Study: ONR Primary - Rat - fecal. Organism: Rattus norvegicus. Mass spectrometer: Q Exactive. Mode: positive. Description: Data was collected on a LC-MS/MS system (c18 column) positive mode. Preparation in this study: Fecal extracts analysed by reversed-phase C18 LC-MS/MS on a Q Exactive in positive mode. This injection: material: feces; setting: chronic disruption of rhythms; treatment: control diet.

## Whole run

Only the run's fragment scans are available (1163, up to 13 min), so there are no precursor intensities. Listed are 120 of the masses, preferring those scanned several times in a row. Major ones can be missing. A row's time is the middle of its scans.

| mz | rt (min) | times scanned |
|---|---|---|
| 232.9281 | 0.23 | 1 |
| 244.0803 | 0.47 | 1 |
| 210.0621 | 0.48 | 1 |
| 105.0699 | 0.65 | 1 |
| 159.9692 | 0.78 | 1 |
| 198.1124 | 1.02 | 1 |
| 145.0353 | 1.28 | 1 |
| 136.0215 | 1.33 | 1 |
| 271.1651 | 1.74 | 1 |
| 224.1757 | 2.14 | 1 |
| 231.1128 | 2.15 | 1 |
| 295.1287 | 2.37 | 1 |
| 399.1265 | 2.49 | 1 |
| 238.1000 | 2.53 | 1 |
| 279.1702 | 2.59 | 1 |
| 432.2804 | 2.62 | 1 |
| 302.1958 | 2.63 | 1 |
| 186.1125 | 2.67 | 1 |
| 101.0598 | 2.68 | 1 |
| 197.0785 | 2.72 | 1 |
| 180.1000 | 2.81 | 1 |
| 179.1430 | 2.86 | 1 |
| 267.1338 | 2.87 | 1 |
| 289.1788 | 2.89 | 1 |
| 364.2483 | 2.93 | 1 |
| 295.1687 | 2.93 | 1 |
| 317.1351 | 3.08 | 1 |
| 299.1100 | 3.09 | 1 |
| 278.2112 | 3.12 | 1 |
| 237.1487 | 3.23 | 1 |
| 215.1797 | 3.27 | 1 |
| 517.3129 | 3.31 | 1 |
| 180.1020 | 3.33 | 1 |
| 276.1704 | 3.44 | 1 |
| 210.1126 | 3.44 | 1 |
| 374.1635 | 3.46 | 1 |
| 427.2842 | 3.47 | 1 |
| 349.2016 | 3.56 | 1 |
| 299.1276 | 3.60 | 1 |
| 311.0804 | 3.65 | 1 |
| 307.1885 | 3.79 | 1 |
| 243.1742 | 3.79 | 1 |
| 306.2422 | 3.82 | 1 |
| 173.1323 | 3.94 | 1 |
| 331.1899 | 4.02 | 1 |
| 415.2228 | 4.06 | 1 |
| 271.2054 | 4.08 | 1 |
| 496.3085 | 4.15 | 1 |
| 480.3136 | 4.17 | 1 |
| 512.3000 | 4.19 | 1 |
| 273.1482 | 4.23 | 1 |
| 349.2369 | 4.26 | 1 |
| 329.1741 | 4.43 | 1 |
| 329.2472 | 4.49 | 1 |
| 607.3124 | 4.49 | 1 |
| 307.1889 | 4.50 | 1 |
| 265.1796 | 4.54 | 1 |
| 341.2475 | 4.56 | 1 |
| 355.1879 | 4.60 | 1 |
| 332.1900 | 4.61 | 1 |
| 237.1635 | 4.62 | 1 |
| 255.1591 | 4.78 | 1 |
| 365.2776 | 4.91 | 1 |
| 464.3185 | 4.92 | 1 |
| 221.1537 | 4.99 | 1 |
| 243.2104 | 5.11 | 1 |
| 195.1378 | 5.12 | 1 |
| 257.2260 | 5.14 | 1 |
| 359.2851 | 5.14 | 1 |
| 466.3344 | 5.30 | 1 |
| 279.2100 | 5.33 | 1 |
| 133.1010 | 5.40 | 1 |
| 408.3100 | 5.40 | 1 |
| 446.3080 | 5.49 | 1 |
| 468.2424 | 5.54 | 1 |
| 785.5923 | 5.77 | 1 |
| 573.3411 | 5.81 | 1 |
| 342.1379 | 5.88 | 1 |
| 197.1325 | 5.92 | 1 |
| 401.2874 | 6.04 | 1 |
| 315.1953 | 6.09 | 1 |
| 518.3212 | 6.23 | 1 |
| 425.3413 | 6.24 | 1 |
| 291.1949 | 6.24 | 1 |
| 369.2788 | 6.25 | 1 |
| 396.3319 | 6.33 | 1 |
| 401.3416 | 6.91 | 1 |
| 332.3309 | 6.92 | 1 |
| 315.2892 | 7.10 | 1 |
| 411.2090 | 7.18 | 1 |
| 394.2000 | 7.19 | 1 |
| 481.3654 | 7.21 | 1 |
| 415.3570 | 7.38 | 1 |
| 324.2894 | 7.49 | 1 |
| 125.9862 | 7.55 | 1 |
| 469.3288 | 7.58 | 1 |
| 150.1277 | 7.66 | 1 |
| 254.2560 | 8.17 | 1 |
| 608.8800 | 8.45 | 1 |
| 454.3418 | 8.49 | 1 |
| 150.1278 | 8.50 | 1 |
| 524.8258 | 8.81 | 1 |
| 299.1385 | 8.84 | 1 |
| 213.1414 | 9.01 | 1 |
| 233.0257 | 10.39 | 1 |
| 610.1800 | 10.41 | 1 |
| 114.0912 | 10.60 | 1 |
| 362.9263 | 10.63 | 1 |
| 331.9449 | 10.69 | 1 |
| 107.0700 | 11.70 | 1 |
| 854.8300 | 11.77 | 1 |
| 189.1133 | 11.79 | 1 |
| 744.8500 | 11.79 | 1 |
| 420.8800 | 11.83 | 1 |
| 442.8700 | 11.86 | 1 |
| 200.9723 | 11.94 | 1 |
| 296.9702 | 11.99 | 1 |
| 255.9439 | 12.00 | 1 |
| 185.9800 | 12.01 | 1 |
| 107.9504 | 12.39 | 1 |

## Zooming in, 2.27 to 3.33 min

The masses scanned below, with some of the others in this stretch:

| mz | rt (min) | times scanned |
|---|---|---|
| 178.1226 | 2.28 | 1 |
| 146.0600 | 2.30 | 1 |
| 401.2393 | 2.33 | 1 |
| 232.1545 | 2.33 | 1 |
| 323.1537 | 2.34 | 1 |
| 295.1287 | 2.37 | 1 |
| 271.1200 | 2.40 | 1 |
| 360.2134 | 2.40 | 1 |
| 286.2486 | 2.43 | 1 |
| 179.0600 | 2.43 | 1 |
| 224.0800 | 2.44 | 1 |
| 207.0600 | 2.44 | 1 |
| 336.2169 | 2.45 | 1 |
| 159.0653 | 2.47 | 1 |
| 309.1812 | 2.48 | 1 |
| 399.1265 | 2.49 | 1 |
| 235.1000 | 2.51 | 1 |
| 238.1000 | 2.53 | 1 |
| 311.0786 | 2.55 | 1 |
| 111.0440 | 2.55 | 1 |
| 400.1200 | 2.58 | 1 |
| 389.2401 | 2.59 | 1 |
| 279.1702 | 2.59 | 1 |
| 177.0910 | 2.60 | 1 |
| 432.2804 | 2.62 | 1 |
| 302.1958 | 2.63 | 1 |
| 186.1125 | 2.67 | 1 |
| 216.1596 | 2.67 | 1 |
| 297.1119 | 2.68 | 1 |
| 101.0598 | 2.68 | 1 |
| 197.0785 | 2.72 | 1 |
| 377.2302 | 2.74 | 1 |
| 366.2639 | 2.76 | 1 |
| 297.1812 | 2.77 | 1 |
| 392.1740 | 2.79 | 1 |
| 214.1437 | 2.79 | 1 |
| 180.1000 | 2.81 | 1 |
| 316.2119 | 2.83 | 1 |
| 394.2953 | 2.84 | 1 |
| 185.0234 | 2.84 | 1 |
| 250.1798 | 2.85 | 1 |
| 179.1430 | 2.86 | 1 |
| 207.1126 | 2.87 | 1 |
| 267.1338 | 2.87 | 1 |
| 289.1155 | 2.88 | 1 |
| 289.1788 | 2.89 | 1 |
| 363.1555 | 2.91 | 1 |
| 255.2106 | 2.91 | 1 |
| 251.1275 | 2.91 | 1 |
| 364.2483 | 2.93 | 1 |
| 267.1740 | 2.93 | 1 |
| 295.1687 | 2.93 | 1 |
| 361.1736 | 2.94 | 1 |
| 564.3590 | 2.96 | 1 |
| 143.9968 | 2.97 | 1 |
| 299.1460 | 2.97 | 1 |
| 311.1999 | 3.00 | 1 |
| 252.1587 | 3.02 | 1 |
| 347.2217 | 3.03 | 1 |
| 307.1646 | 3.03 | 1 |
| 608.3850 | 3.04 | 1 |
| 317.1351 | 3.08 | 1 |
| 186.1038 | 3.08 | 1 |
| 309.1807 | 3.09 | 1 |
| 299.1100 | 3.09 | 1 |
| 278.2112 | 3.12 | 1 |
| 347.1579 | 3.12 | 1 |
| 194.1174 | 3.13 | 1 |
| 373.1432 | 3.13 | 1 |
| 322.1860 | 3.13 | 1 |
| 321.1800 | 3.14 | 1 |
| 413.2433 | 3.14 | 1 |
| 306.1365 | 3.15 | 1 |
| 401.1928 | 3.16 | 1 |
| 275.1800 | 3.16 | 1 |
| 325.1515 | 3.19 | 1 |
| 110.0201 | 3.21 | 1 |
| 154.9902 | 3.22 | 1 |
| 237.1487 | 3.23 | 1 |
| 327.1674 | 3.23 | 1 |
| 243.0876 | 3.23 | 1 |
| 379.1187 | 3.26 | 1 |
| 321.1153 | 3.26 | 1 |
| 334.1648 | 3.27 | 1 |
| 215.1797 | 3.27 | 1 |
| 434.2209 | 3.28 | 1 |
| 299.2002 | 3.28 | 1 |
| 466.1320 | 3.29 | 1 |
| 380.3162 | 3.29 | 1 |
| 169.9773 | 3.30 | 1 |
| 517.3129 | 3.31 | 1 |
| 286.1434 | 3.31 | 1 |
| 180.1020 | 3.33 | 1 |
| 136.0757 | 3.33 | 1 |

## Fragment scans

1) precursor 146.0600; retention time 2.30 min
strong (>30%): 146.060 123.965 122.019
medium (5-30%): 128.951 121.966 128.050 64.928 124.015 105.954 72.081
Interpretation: Ion formula probably C9H8NO+. Some main peaks are unassigned, so the spectrum may be mixed.

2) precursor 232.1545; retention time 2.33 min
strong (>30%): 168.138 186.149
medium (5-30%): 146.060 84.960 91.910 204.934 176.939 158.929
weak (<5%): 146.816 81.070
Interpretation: Ion formula probably C11H22NO4+. This scan alone may not settle the call.
Assigned peaks:
81.070 C6H9+
168.138 C10H18NO+ (CH2O2 + H2O lost)
186.149 C10H20NO2+ (CH2O2 lost)

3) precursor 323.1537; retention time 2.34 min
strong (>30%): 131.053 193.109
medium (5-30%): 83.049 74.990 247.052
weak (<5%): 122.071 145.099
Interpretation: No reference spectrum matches. Candidate ion formulas, none certain: C15H23N4O2S+ 0.85. Top candidate: [M+H]+ of C15H22N4O2S. If C15H23N4O2S+: assigned ions: 193.109 C9H13N4O+, 131.053 C6H11OS+, 122.071 C6H8N3+, 83.049 C5H7O+, 74.990 C2H3OS+.

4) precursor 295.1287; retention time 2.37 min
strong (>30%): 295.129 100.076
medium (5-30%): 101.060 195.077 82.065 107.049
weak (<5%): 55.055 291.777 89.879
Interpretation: Ion formula probably C14H19N2O5+.
Assigned peaks:
55.055 C4H7+
82.065 C5H8N+
100.076 C5H10NO+
101.060 C5H9O2+
107.049 C7H7O+
195.077 C9H11N2O3+
295.129 precursor

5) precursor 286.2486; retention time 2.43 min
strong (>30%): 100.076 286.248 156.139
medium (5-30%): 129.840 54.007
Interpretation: C15H32N3O2+; most likely C15H31N3O2 as [M+H]+. No structure assigned. This scan alone may not settle the call.
Candidates for C15H31N3O2 [M+H]+, with the chance of each:
CCCCCC(=O)NCCCCNCCCNC(C)=O (in silico) 0.08
CC(=O)NCCCCNCCCNC(=O)C(C)C(C)C (in silico) 0.04
CCCCCC(=O)NCCCNCCCCNC(C)=O (in silico) 0.04
CC(=O)NCCCNCCCCNC(=O)C(C)C(C)C (in silico) 0.03
none of these 0.81
Assigned peaks:
100.076 C5H10NO+
156.139 C9H18NO+
286.248 precursor

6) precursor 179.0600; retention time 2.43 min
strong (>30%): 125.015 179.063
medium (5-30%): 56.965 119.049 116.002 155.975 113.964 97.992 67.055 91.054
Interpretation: C11H12Cl+; most likely C11H11Cl as [M+H]+. No structure assigned. Likely class: Benzene and substituted derivatives.
Assigned peaks:
67.055 C5H7+
91.054 C7H7+ (C4H5Cl lost)
125.015 C7H6Cl+ (C4H6 lost)
179.063 precursor

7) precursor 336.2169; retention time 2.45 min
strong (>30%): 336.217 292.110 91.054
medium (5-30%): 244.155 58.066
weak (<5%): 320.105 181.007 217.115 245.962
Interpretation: Ion formula probably C19H30NO4+.
Assigned peaks:
58.066 C3H8N+
91.054 C7H7+
244.155 C12H22NO4+ (C7H8 lost)
336.217 precursor

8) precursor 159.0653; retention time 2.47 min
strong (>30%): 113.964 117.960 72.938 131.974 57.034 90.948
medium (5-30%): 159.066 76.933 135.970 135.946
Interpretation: Ion formula probably C7H11O4+. This scan alone may not settle the call. Some main peaks are unassigned, so the spectrum may be mixed.

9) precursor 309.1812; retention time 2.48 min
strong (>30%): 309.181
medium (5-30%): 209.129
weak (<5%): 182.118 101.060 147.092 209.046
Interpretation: C16H25N2O4+; most likely C16H24N2O4 as [M+H]+. No structure assigned. This scan alone may not settle the call.
Assigned peaks:
101.060 C5H9O2+
147.092 C9H11N2+
182.118 C10H16NO2+
209.129 C11H17N2O2+
309.181 precursor

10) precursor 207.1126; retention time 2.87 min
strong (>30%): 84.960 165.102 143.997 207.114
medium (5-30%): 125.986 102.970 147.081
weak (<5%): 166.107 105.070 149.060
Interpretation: Reads as calcium adduct ion (CaC5H19N4O2+).

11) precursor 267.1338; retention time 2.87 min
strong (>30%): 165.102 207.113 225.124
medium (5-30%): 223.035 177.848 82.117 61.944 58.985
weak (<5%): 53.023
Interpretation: C13H19N2O4+; most likely C13H18N2O4 as [M+H]+. No structure assigned.
Assigned peaks:
165.102 C9H13N2O+
207.113 C11H15N2O2+ (C2H4O2 lost)
225.124 C11H17N2O3+ (C2H2O lost)

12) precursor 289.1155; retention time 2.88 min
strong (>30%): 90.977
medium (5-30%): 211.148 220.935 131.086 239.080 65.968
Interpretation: Appears at about the same time as scan 11, and together they fit one molecule, C13H18N2O4, as [M+H]+ there and [M+Na]+ here. The ion is then C13H18N2NaO4+.

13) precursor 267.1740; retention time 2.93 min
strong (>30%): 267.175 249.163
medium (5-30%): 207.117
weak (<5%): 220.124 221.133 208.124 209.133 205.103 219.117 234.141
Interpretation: Ion formula C19H23O+; adduct and structure open.

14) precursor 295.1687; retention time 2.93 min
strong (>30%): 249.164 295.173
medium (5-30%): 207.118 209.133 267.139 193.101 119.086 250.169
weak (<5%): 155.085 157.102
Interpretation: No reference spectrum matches. Candidate ion formulas, none certain: C20H23O2+ 0.87; C12H27N2O4S+ 0.12. If C20H23O2+: fragment formulas: 267.139 C18H19O2+, 249.164 C19H21+, 209.133 C16H17+, 207.118 C16H15+, 193.101 C15H13+, 157.102 C12H13+, 155.085 C12H11+, 119.086 C9H11+. Neutral losses: CH2O2 to 249.164.

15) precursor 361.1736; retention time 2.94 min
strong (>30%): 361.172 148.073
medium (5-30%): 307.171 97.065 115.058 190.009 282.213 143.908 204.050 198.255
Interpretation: Ion formula probably C17H26N2NaO5+. This scan alone may not settle the call.

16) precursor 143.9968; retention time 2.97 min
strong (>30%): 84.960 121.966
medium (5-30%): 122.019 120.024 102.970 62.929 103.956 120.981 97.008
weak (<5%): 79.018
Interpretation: Reads as inorganic or metal-containing ion. This scan alone may not settle the call.

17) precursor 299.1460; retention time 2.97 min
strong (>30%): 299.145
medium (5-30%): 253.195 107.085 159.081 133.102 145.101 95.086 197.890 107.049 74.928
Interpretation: Ion formula probably C13H24NaO6+. The call may need more than this one scan.
Assigned peaks:
95.086 C7H11+
107.049 C7H7O+
107.085 C8H11+
133.102 C10H13+
145.101 C11H13+
159.081 C11H11O+
299.145 precursor

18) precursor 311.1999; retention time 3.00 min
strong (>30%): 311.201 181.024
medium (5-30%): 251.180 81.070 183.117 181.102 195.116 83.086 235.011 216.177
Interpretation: Ion formula C21H27O2+; adduct and structure open. This scan alone may not settle the call.

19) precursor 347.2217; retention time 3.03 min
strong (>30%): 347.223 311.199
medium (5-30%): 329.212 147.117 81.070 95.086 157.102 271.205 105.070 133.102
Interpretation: Ion formula C21H31O4+; adduct and structure open.
Assigned peaks:
81.070 C6H9+
95.086 C7H11+
105.070 C8H9+
133.102 C10H13+
147.117 C11H15+
157.102 C12H13+
271.205 C19H27O+ (C2H4O3 lost)
329.212 C21H29O3+ (H2O lost)
347.223 precursor

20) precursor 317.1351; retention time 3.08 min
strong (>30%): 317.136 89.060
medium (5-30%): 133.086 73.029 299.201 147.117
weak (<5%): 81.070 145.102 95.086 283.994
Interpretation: Ion formula probably C16H22NaO5+. This scan alone may not settle the call.
Assigned peaks:
73.029 C3H5O2+
81.070 C6H9+
89.060 C4H9O2+
95.086 C7H11+
133.086 C6H13O3+
145.102 C11H13+
147.117 C11H15+
317.136 precursor

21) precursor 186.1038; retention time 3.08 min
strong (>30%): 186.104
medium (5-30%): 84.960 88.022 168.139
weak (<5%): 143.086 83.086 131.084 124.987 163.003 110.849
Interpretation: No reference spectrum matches. Formula: undetermined. Low-mass fragments fit 143.086 C11H11+, 83.086 C6H11+.

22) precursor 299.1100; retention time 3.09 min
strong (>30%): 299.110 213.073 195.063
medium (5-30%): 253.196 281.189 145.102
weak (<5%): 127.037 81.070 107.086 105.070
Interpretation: Tentatively 3R-[3R-(3R-Hydroxybutyryloxy)-butyryloxy)buteric acid, CC(O)CC(=O)OC(C)CC(=O)OC(C)CC(=O)O (C12H20O7, [M+Na]+).
Candidates for C12H20O7 [M+Na]+, with the chance of each:
3R-[3R-(3R-Hydroxybutyryloxy)-butyryloxy)buteric acid, CC(O)CC(=O)OC(C)CC(=O)OC(C)CC(=O)O 0.68
none of these 0.32
Assigned peaks:
81.070 C6H9+
105.070 C8H9+
107.086 C8H11+
127.037 C4H8NaO3+
145.102 C11H13+
195.063 C8H12NaO4+
213.073 C8H14NaO5+ (C4H6O2 lost)
299.110 precursor

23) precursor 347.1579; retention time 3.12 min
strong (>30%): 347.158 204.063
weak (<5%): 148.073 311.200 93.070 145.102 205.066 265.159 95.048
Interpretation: Ion formula probably C16H24N2NaO5+. This scan alone may not settle the call.
Assigned peaks:
93.070 C7H9+
145.102 C11H13+
148.073 C7H11NNaO+
204.063 C9H11NNaO3+
347.158 precursor

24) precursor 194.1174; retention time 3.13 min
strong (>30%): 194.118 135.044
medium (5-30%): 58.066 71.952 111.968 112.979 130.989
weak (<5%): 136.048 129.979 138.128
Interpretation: C11H16NO2+; most likely C11H16NO2 as [M]+. No structure assigned.
Candidates for C11H16NO2 [M]+, with the chance of each:
(4-carboxyphenyl)methyl-trimethylazanium, C[N+](C)(C)Cc1ccc(C(=O)O)cc1 0.48
(3-carboxyphenyl)methyl-trimethylazanium, C[N+](C)(C)Cc1cccc(C(=O)O)c1 0.03
none of these 0.49
Assigned peaks:
58.066 C3H8N+
135.044 C8H7O2+ (C3H9N lost)
138.128 C9H16N+ (C2O2 lost)
194.118 precursor

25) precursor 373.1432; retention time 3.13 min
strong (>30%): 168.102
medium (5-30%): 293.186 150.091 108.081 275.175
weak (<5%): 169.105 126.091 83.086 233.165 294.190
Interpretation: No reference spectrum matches. Candidate ion formulas, none certain: C16H25N2O6S+ 0.20. Neutral losses: SO3 to 293.186. Low-mass fragments fit 150.091 C9H12NO+, 108.081 C7H10N+.

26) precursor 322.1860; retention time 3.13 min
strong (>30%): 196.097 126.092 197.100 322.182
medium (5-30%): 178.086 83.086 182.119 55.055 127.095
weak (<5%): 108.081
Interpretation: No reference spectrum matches. Formula: undetermined. Low-mass fragments fit 126.092 C7H12NO+, 83.086 C6H11+, 55.055 C4H7+.

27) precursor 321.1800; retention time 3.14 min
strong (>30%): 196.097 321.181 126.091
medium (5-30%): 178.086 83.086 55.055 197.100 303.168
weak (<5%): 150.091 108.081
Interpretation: Ion formula probably C17H25N2O4+.
Assigned peaks:
55.055 C4H7+
83.086 C6H11+
126.091 C7H12NO+
150.091 C9H12NO+
178.086 C10H12NO2+
196.097 C10H14NO3+
321.181 precursor

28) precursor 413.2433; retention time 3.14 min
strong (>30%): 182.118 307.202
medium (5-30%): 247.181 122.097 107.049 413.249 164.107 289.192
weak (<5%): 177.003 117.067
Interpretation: Ion formula probably C24H33N2O4+.
Assigned peaks:
107.049 C7H7O+
122.097 C8H12N+
164.107 C10H14NO+
182.118 C10H16NO2+
247.181 C15H23N2O+
289.192 C17H25N2O2+
307.202 C17H27N2O3+

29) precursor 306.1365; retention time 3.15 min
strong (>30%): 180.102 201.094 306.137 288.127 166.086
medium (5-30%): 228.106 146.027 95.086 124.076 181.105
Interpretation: C13H24NO5S+; most likely C13H23NO5S as [M+H]+. No structure assigned. This scan alone may not settle the call.
Assigned peaks:
95.086 C7H11+
124.076 C7H10NO+
146.027 C5H8NO2S+
166.086 C9H12NO2+
180.102 C10H14NO2+
201.094 C10H17O2S+
228.106 C11H18NO2S+ (C2H6O3 lost)
288.127 C13H22NO4S+ (H2O lost)
306.137 precursor

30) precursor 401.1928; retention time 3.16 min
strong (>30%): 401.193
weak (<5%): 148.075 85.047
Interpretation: Ion formula probably C21H30NaO6+. This scan alone may not settle the call.

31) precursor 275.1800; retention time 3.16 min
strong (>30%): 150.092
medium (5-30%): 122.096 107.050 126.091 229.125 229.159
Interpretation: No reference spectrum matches. Formula: undetermined. Low-mass fragments fit 126.091 C7H12NO+.

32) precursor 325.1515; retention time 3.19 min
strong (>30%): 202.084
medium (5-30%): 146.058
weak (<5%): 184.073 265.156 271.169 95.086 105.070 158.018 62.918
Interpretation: C17H22N2NaO3+; most likely C17H22N2O3 as [M+Na]+. No structure assigned.
Assigned peaks:
146.058 C7H9NNaO+
202.084 C10H13NNaO2+

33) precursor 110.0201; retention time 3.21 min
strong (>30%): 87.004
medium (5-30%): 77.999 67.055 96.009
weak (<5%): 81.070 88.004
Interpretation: Reads as inorganic or metal-containing ion. This scan alone may not settle the call.

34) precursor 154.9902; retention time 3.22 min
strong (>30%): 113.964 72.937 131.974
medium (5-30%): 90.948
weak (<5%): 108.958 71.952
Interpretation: Reads as inorganic or metal-containing ion.

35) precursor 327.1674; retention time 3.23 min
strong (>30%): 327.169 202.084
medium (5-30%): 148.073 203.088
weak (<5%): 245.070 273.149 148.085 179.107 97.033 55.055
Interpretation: Ion formula probably C17H24N2NaO3+.
Assigned peaks:
55.055 C4H7+
148.073 C7H11NNaO+
179.107 C11H15O2+
202.084 C10H13NNaO2+
273.149 C17H21O3+ (H3N2Na lost)
327.169 precursor

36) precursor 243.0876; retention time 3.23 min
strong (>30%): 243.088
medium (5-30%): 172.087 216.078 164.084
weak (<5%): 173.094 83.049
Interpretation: Tentatively lumichrome, Cc1cc2nc3[nH]c(=O)[nH]c(=O)c3nc2cc1C (C12H10N4O2, [M+H]+).
Candidates for C12H10N4O2 [M+H]+, with the chance of each:
lumichrome, Cc1cc2nc3[nH]c(=O)[nH]c(=O)c3nc2cc1C 0.63
9,10-dimethylbenzo[g]pteridine-2,4-dione, Cc1cccc2nc3c(=O)[nH]c(=O)nc-3n(C)c12 0.06
Cc1cc(C)c2nc3c(=O)[nH][nH]c(=O)c3nc2c1 0.04
none of these 0.27
Assigned peaks:
83.049 C5H7O+
172.087 C10H10N3+ (C2HNO2 lost)
173.094 C10H11N3+•
216.078 C11H10N3O2+ (HCN lost)
243.088 precursor

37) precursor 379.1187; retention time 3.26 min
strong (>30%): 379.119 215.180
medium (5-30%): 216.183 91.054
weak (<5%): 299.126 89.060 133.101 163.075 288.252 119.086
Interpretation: C17H24NaO6S+; most likely C17H24O6S as [M+Na]+. No structure assigned. This ion alone may not settle the call.
Assigned peaks:
89.060 C4H9O2+
91.054 C7H7+
119.086 C9H11+
133.101 C10H13+
163.075 C10H11O2+
215.180 C16H23+
299.126 C16H20NaO4+ (CH4O2S lost)
379.119 precursor

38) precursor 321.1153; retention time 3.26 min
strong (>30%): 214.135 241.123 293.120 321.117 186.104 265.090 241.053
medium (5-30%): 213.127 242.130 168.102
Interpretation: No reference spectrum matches. Formula: undetermined. Neutral losses: CO to 293.120.

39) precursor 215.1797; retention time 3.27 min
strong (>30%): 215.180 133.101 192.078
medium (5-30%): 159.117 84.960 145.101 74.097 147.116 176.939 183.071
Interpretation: Ion formula C16H23+; adduct and structure open. This scan alone may not settle the call.

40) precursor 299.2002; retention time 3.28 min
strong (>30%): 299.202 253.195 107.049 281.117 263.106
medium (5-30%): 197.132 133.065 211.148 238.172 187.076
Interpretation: Ion formula probably C20H27O2+.
Assigned peaks:
107.049 C7H7O+
133.065 C9H9O+
187.076 C12H11O2+
197.132 C15H17+
211.148 C16H19+ (C4H8O2 lost)
238.172 C18H22+•
253.195 C19H25+ (CH2O2 lost)
299.202 precursor

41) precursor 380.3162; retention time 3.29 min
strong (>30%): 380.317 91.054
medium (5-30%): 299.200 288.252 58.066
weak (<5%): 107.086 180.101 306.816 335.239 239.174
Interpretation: Ion formula probably C23H42NO3+. This scan alone may not settle the call.
Assigned peaks:
58.066 C3H8N+
91.054 C7H7+
107.086 C8H11+
180.101 C10H14NO2+
380.317 precursor

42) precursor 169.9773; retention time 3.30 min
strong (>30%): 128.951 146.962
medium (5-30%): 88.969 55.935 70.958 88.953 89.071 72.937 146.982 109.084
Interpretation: Reads as inorganic or metal-containing ion.

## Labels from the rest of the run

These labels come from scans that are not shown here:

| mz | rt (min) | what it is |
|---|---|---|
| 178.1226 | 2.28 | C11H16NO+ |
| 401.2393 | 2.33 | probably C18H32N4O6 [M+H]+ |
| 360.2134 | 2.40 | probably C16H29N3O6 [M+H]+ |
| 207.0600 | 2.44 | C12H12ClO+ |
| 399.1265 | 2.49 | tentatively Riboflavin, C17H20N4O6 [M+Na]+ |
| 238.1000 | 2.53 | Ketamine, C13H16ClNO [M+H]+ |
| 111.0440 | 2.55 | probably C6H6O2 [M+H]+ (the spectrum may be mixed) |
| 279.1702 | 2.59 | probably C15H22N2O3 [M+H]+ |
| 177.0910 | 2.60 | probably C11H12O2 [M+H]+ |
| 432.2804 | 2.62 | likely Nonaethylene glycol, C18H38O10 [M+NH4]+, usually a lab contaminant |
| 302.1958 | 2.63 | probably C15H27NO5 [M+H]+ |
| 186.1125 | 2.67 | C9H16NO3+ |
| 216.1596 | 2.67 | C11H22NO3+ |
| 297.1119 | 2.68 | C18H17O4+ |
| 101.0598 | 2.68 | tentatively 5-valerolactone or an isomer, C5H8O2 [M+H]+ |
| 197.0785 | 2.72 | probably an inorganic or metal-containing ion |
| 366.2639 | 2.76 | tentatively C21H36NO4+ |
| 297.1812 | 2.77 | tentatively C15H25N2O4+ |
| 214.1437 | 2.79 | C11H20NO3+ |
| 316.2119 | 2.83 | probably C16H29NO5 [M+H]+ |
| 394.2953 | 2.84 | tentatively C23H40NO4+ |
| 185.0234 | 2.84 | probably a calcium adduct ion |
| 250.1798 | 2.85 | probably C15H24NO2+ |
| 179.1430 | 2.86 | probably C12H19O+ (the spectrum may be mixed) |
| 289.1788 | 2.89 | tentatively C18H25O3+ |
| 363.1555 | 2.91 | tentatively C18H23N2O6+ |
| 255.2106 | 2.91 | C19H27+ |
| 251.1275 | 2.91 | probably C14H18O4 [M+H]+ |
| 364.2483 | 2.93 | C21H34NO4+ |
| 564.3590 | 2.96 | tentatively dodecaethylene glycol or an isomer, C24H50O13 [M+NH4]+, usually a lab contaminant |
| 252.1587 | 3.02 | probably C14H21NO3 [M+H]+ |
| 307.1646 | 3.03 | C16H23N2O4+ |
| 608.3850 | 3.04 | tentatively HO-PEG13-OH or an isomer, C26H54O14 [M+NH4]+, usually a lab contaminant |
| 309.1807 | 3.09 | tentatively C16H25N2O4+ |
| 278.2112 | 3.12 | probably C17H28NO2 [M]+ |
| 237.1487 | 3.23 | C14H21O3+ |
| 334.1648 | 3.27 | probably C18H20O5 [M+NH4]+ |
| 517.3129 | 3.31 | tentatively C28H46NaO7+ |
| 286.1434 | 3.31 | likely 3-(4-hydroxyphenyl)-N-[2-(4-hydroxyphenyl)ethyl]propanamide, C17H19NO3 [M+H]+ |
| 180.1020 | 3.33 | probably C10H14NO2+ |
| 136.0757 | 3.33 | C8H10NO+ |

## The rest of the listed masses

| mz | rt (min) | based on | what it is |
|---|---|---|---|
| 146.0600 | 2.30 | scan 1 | tentatively C9H8NO+ (the spectrum may be mixed) |
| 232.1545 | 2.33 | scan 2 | tentatively C11H22NO4+ |
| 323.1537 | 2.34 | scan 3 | no label |
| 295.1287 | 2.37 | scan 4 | tentatively C14H19N2O5+ |
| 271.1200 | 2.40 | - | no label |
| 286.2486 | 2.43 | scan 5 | probably C15H31N3O2 [M+H]+ |
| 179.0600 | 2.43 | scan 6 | probably C11H11Cl [M+H]+ |
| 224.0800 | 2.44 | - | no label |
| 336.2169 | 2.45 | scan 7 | tentatively C19H30NO4+ |
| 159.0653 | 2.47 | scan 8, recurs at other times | tentatively C7H11O4+ (the spectrum may be mixed) (perhaps background, or a peak's tail) |
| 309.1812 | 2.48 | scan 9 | probably C16H24N2O4 [M+H]+ |
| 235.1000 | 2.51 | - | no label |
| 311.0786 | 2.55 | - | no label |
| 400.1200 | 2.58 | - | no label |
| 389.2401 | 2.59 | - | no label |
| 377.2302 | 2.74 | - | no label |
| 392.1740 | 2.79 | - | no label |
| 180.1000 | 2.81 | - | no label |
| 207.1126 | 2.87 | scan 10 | probably a calcium adduct ion |
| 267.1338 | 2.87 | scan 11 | probably C13H18N2O4 [M+H]+ |
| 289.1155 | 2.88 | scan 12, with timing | probably [M+Na]+ of the molecule that gives 267.1338 (C13H18N2O4) |
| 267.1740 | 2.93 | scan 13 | probably C19H23O+ |
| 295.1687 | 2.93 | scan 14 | no label |
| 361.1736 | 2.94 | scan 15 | tentatively C17H26N2NaO5+ |
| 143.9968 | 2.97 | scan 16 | probably an inorganic or metal-containing ion |
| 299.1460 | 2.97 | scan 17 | tentatively C13H24NaO6+ |
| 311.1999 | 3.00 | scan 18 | probably C21H27O2+ |
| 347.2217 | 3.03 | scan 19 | C21H31O4+ |
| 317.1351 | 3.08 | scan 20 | tentatively C16H22NaO5+ |
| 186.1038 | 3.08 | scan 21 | no label |
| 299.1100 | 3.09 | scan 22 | tentatively 3R-[3R-(3R-Hydroxybutyryloxy)-butyryloxy)buteric acid, C12H20O7 [M+Na]+ |
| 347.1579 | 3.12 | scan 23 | tentatively C16H24N2NaO5+ |
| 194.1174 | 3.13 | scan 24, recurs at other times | probably C11H16NO2 [M]+ (perhaps background, or a peak's tail) |
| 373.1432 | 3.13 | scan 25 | no label |
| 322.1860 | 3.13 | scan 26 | no label |
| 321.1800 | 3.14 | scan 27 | tentatively C17H25N2O4+ |
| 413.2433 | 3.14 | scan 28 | tentatively C24H33N2O4+ |
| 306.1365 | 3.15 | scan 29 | probably C13H23NO5S [M+H]+ |
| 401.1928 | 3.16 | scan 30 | tentatively C21H30NaO6+ |
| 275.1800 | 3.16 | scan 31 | no label |
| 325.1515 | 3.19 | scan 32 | probably C17H22N2O3 [M+Na]+ |
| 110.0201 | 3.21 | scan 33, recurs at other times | probably an inorganic or metal-containing ion (perhaps background, or a peak's tail) |
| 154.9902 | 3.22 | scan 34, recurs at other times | probably an inorganic or metal-containing ion (perhaps background, or a peak's tail) |
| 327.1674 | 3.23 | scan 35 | tentatively C17H24N2NaO3+ |
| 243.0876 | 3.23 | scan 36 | tentatively lumichrome, C12H10N4O2 [M+H]+ |
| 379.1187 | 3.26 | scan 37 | probably C17H24O6S [M+Na]+ |
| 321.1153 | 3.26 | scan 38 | no label |
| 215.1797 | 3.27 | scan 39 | probably C16H23+ |
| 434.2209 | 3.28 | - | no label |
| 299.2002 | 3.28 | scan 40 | tentatively C20H27O2+ |
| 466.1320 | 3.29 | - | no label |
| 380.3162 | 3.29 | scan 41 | tentatively C23H42NO3+ |
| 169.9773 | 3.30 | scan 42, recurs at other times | probably an inorganic or metal-containing ion (perhaps background, or a peak's tail) |

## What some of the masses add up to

- At 2.87 min, 2 masses probably come from one molecule, C13H18N2O4: 267.1338 [M+H]+ and 289.1155 [M+Na]+.